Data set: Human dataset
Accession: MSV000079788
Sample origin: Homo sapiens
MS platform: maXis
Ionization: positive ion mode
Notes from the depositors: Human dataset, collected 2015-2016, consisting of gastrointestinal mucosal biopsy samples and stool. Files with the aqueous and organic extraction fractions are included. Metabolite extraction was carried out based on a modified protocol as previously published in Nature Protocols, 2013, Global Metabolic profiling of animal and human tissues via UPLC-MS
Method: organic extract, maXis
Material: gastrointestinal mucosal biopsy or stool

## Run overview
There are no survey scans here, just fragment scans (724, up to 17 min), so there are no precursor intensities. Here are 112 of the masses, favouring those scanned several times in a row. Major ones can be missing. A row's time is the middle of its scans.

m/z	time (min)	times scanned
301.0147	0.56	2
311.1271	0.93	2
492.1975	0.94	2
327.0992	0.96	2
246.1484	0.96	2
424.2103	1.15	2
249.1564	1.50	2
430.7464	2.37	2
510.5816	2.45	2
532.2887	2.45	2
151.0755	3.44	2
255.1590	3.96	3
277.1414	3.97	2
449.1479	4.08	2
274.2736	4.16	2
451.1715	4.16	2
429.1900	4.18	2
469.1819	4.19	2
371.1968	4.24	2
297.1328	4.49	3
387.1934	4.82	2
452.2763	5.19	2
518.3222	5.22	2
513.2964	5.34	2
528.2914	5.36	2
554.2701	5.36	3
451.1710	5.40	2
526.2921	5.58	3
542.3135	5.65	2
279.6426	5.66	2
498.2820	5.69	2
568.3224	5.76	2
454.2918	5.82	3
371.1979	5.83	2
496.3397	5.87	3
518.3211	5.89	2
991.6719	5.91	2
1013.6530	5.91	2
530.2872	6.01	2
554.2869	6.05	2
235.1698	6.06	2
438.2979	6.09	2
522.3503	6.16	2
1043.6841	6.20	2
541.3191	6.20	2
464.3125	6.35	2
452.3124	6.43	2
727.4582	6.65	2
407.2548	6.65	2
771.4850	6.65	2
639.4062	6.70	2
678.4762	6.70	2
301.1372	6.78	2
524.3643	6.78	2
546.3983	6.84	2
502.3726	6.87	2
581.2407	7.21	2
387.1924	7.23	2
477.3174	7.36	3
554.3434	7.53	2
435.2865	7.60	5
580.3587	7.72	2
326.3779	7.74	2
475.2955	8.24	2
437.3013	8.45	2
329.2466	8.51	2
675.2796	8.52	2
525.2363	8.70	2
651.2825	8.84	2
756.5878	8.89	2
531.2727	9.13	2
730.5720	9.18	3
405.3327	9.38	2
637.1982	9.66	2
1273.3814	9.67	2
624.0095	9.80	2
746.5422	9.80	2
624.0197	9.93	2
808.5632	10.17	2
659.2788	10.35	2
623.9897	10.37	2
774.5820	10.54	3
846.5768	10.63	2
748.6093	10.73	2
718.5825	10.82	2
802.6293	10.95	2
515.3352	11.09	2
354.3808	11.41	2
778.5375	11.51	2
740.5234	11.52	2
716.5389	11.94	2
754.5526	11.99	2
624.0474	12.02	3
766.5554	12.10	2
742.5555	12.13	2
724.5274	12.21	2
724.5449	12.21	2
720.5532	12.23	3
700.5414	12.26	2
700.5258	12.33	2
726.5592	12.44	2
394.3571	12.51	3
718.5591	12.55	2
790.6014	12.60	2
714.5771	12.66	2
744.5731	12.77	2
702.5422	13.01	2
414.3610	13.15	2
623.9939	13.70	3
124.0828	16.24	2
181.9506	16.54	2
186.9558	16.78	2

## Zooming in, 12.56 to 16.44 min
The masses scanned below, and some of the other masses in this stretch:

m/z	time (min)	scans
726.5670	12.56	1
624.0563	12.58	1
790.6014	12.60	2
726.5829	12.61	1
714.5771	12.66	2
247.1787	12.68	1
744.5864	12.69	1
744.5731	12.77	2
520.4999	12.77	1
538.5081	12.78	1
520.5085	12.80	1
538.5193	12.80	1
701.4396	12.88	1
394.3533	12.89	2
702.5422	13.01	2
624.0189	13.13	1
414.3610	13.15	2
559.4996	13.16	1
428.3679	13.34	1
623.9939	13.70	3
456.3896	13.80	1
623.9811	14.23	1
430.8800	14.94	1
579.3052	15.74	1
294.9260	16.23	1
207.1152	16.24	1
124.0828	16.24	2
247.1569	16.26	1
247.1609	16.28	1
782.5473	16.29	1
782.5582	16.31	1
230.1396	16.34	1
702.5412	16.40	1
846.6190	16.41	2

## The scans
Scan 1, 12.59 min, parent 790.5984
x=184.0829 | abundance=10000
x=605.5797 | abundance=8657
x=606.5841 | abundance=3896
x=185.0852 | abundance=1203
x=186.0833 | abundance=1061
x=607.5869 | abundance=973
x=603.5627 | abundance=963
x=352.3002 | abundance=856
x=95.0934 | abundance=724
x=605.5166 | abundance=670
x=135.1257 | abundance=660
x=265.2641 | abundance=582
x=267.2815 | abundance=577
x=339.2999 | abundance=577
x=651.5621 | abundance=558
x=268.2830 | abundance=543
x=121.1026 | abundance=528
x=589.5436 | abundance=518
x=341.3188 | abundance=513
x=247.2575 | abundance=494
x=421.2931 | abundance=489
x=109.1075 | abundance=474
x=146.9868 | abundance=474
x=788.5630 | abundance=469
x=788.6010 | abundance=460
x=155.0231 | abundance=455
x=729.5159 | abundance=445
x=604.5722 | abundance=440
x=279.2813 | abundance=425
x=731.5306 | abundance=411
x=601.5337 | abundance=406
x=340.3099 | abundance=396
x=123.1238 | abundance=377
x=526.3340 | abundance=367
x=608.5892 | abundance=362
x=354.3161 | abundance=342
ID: The ion is C43H85NO9P+. Class: Glycerophospholipids.
Fragment ions: 601.5337 C36H74O4P+ | 421.2931 C25H41O5+ | 352.3002 C25H38N+ | 341.3188 C25H41+

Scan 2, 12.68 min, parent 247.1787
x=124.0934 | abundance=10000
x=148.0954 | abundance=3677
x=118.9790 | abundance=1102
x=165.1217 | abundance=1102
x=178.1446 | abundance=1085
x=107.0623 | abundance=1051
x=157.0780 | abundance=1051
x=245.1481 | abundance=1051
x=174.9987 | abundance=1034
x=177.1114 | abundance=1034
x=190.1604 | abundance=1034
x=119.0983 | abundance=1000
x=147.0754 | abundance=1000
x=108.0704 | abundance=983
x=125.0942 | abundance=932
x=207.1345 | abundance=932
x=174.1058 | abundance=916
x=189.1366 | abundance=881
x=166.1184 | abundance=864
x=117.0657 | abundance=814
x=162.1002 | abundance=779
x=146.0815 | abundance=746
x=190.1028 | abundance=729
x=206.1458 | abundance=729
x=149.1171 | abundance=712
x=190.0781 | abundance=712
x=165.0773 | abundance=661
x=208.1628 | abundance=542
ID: Possibly a dimer of the ion at 124.0934. Small ions: 146.0815 C6H12NO3+.

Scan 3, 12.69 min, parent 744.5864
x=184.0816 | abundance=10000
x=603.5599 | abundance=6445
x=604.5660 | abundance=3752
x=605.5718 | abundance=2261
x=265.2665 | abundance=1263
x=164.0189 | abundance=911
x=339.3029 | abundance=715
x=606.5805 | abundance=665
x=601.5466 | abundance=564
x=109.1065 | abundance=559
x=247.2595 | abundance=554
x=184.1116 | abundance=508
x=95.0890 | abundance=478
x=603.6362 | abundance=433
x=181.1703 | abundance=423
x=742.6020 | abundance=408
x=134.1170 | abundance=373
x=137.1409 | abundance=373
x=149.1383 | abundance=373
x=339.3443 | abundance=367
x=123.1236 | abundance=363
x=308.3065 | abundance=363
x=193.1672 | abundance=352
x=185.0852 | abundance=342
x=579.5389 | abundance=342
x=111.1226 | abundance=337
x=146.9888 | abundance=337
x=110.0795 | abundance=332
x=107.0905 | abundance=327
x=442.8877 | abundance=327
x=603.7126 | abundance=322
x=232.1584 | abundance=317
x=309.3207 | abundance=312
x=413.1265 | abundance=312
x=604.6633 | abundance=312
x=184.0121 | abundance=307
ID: Ion formula probably C42H83NO7P+. A better scan would help confirm this.
Fragment ions: 606.5805 C39H76NO3+ | 604.5660 C39H74NO3+ | 339.3029 C25H39+ | 184.1116 C13H14N+

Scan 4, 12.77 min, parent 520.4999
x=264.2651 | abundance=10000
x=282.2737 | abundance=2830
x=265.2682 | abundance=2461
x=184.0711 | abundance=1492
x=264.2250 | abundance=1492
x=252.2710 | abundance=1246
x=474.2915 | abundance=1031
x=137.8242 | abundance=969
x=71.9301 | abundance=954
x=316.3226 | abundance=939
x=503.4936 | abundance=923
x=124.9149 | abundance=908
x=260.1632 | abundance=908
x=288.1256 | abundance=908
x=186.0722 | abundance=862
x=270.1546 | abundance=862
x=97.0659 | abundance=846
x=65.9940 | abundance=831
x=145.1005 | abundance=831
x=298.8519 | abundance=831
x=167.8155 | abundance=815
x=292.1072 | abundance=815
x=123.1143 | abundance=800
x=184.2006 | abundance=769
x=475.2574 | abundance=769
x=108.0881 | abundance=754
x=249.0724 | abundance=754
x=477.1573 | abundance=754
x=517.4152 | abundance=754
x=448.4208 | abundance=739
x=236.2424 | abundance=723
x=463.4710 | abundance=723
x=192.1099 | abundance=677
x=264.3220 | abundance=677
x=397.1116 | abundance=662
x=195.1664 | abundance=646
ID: Small ions: 145.1005 C11H13+, 97.0659 C6H9O+.

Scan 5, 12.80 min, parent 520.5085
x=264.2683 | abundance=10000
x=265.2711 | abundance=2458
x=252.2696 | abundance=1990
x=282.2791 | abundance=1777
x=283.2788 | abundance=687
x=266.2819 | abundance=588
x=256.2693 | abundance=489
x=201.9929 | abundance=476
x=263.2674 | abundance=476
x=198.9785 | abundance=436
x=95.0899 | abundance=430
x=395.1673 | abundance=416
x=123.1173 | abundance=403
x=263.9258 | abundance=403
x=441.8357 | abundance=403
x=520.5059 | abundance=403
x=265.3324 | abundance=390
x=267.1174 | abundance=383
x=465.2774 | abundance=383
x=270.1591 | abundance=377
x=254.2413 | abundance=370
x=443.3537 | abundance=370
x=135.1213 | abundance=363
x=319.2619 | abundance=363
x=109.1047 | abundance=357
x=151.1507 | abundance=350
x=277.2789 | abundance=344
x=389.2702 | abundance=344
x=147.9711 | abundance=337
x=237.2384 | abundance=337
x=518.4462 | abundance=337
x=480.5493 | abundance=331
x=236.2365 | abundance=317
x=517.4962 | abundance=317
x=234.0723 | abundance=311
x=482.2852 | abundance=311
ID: Lipid: Cer 18:1;O2/16:0 (C34H67NO3, [M+H-H2O]+). Double-bond positions are not determined.
Fragment ions: 520.5059 C34H66NO2+ (precursor) | 282.2791 C18H36NO+ | 266.2819 C18H36N+ | 264.2683 C18H34N+ | 252.2696 C17H34N+ | 123.1173 C9H15+

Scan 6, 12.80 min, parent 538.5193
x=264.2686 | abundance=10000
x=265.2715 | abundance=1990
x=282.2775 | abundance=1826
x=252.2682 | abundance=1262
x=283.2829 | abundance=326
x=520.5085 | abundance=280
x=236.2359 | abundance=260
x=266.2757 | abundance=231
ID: Elutes with scan 5, and the two masses fit one molecule, C34H67NO3, as [M+H-H2O]+ there and [M+H]+ here. ceramide; Cer 18:1;O2/16:0; C34H67NO3; [M+H]+.
Fragment ions: 282.2775 C18H36NO+ | 264.2686 C18H34N+ | 252.2682 C17H34N+

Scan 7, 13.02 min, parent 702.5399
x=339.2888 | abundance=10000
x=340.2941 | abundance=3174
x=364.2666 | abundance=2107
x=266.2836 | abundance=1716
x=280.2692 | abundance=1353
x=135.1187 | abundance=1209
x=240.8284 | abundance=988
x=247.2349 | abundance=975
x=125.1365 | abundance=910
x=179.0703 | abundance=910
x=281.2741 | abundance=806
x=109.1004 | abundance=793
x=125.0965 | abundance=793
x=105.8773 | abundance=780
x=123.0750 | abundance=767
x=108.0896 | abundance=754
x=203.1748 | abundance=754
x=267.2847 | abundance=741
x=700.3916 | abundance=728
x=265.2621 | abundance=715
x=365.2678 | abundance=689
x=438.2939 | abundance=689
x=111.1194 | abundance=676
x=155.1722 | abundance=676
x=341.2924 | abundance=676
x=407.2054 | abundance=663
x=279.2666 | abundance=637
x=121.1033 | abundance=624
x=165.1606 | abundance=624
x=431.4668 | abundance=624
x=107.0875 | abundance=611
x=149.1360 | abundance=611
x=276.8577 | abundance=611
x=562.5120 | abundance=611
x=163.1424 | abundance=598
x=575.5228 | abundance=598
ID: The ion is C39H77NO7P+. Class: Glycerophospholipids.
Fragment ions: 438.2939 C21H45NO6P+ | 339.2888 C21H39O3+ | 279.2666 C19H35O+ | 266.2836 C18H36N+ | 179.0703 C10H11O3+ | 125.0965 C8H13O+ | 109.1004 C8H13+

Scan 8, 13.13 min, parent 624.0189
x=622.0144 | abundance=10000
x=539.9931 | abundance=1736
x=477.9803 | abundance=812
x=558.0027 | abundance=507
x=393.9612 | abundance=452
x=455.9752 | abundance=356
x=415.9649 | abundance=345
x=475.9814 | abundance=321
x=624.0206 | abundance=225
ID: Reads as inorganic or metal-containing ion.

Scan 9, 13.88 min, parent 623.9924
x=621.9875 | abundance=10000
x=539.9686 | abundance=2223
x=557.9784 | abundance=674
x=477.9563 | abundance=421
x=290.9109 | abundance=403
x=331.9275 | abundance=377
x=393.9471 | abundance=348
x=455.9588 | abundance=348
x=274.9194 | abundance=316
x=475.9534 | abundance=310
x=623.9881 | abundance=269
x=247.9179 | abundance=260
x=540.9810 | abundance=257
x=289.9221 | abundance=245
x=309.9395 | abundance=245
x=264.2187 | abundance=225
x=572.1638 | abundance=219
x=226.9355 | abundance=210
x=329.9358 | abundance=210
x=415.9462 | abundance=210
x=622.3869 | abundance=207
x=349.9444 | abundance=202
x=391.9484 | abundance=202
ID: Reads as inorganic or metal-containing ion.

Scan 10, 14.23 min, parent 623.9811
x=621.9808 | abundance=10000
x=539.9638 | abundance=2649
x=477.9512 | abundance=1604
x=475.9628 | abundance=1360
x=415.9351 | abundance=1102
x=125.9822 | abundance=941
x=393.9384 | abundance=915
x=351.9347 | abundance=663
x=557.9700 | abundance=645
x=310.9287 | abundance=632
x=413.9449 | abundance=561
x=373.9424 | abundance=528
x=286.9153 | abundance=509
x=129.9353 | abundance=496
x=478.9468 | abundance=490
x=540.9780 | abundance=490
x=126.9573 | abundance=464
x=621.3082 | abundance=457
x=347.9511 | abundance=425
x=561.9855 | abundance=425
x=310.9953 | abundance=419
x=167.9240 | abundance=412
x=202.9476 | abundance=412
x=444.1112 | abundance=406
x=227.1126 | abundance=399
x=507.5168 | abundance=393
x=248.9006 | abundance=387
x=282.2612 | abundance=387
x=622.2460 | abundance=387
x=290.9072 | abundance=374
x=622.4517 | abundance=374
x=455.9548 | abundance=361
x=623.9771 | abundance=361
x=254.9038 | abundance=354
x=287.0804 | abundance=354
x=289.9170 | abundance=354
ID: Reads as inorganic or metal-containing ion. A better scan would help confirm this.

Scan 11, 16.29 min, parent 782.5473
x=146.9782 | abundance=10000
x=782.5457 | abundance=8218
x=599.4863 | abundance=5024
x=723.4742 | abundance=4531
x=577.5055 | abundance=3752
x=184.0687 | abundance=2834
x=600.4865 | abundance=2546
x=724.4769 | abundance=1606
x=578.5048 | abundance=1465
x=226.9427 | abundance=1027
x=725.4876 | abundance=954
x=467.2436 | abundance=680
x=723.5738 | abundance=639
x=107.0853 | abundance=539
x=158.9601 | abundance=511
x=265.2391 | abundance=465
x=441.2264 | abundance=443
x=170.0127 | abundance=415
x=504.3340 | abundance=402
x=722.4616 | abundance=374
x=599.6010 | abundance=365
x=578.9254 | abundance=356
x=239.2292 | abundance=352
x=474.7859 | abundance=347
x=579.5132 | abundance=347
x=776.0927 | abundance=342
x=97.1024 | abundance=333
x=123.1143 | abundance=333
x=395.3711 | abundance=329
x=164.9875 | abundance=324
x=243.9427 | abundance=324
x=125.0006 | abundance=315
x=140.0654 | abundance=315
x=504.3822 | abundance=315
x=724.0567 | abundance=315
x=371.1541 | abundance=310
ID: Losses from the precursor: C3H9N to 723.4742. Small ions: 107.0853 C8H11+.

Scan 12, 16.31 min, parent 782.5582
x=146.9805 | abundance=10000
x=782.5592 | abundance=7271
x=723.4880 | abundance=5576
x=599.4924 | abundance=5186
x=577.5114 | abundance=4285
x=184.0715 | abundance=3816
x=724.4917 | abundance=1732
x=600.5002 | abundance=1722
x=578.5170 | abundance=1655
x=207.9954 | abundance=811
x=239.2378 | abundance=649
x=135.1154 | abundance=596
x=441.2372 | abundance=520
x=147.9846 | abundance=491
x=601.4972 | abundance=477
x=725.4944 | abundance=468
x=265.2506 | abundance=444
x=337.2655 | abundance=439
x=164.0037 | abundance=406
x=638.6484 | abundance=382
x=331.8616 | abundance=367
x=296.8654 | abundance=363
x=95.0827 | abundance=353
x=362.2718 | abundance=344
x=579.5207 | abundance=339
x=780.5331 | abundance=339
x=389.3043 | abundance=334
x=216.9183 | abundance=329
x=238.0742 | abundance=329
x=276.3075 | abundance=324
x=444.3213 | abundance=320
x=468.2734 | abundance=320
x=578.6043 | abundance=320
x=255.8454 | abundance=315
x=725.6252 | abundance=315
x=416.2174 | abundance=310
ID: Lipid PC 34:1 (C42H82NO8P, [M+Na]+); chains and positions are not fixed.
Fragment ions: 782.5592 C42H82NNaO8P+ (precursor) | 723.4880 C39H73NaO8P+ | 441.2372 C21H39NaO6P+ | 239.2378 C16H31O+ | 146.9805 C2H5NaO4P+

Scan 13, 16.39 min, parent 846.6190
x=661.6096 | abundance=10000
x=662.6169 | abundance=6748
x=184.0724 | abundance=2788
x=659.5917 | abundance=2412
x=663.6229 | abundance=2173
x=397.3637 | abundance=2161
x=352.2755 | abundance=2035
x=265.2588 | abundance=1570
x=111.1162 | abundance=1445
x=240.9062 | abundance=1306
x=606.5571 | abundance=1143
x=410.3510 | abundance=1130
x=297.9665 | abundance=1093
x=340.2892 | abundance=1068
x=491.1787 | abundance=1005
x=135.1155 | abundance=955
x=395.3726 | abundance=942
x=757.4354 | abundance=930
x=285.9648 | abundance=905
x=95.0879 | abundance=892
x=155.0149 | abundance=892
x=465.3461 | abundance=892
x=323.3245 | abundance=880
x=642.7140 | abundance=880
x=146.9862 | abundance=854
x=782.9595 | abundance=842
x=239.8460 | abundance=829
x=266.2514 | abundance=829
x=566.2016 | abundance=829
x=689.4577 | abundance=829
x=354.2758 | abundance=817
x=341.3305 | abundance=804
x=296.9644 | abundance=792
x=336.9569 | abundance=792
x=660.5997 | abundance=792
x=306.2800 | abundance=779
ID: Likely formula C46H88NO10P ([M+H]+, ion C46H89NO10P+). Class: Glycerophospholipids.
Fragment ions: 662.6169 C39H85NO4P+ | 661.6096 C43H81O4+ | 660.5997 C39H83NO4P+ | 606.5571 C35H77NO4P+ | 465.3461 C28H50O3P+ | 306.2800 C20H36NO+ | 184.0724 C5H15NO4P+ | 135.1155 C10H15+ | 111.1162 C8H15+

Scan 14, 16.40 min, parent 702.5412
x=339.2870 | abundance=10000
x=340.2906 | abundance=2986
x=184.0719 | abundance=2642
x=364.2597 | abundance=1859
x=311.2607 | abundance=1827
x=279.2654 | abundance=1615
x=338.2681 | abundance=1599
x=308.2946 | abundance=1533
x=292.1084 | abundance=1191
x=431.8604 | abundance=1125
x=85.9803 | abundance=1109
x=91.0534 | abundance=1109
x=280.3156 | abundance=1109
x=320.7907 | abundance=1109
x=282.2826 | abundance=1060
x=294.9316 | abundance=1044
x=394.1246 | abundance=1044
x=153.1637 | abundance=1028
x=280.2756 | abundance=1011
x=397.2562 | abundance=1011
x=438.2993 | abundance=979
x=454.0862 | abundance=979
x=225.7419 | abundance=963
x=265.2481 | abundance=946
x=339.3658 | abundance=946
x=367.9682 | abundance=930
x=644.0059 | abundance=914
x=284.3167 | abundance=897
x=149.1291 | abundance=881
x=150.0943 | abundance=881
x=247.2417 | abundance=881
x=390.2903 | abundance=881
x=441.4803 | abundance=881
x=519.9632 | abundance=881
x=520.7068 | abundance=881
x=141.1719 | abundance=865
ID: Ion formula probably C39H77NO7P+. Class: Glycerophospholipids.
Fragment ions: 438.2993 C21H45NO6P+ | 364.2597 C18H39NO4P+ | 339.2870 C21H39O3+ | 338.2681 C20H36NO3+ | 311.2607 C22H33N+• | 308.2946 C20H38NO+ | 292.1084 C15H19NO3P+ | 247.2417 C18H31+ | 184.0719 C5H15NO4P+ | 153.1637 C11H21+ | 91.0534 C7H7+

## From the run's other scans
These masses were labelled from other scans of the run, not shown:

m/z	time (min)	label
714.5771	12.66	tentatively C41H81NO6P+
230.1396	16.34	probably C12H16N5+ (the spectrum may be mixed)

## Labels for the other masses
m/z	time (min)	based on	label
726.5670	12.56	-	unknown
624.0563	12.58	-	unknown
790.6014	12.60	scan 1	C43H85NO9P+
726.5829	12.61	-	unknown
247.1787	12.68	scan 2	unknown
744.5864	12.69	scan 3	tentatively C42H83NO7P+
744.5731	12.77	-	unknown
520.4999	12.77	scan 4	unknown
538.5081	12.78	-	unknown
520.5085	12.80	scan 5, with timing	probably [M+H-H2O]+ of the molecule that gives 538.5193 (Cer 18:1;O2/16:0)
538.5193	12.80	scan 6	Cer 18:1;O2/16:0, C34H67NO3 [M+H]+
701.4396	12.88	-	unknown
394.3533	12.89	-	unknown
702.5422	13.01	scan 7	C39H77NO7P+
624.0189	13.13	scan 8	probably an inorganic or metal-containing ion
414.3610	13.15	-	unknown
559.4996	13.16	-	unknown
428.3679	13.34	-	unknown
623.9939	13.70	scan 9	probably an inorganic or metal-containing ion
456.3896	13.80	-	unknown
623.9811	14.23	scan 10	probably an inorganic or metal-containing ion
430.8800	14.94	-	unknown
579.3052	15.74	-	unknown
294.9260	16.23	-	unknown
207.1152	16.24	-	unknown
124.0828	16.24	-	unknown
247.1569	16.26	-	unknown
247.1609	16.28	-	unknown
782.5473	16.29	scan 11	unknown
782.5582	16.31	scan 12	PC 34:1, C42H82NO8P [M+Na]+
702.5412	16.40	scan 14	tentatively C39H77NO7P+
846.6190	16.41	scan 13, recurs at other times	probably C46H88NO10P [M+H]+ (perhaps background, or a peak's tail)

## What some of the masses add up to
- At 12.80 min, 2 masses probably come from one molecule, Cer 18:1;O2/16:0 (C34H67NO3): 538.5193 [M+H]+ and 520.5085 [M+H-H2O]+.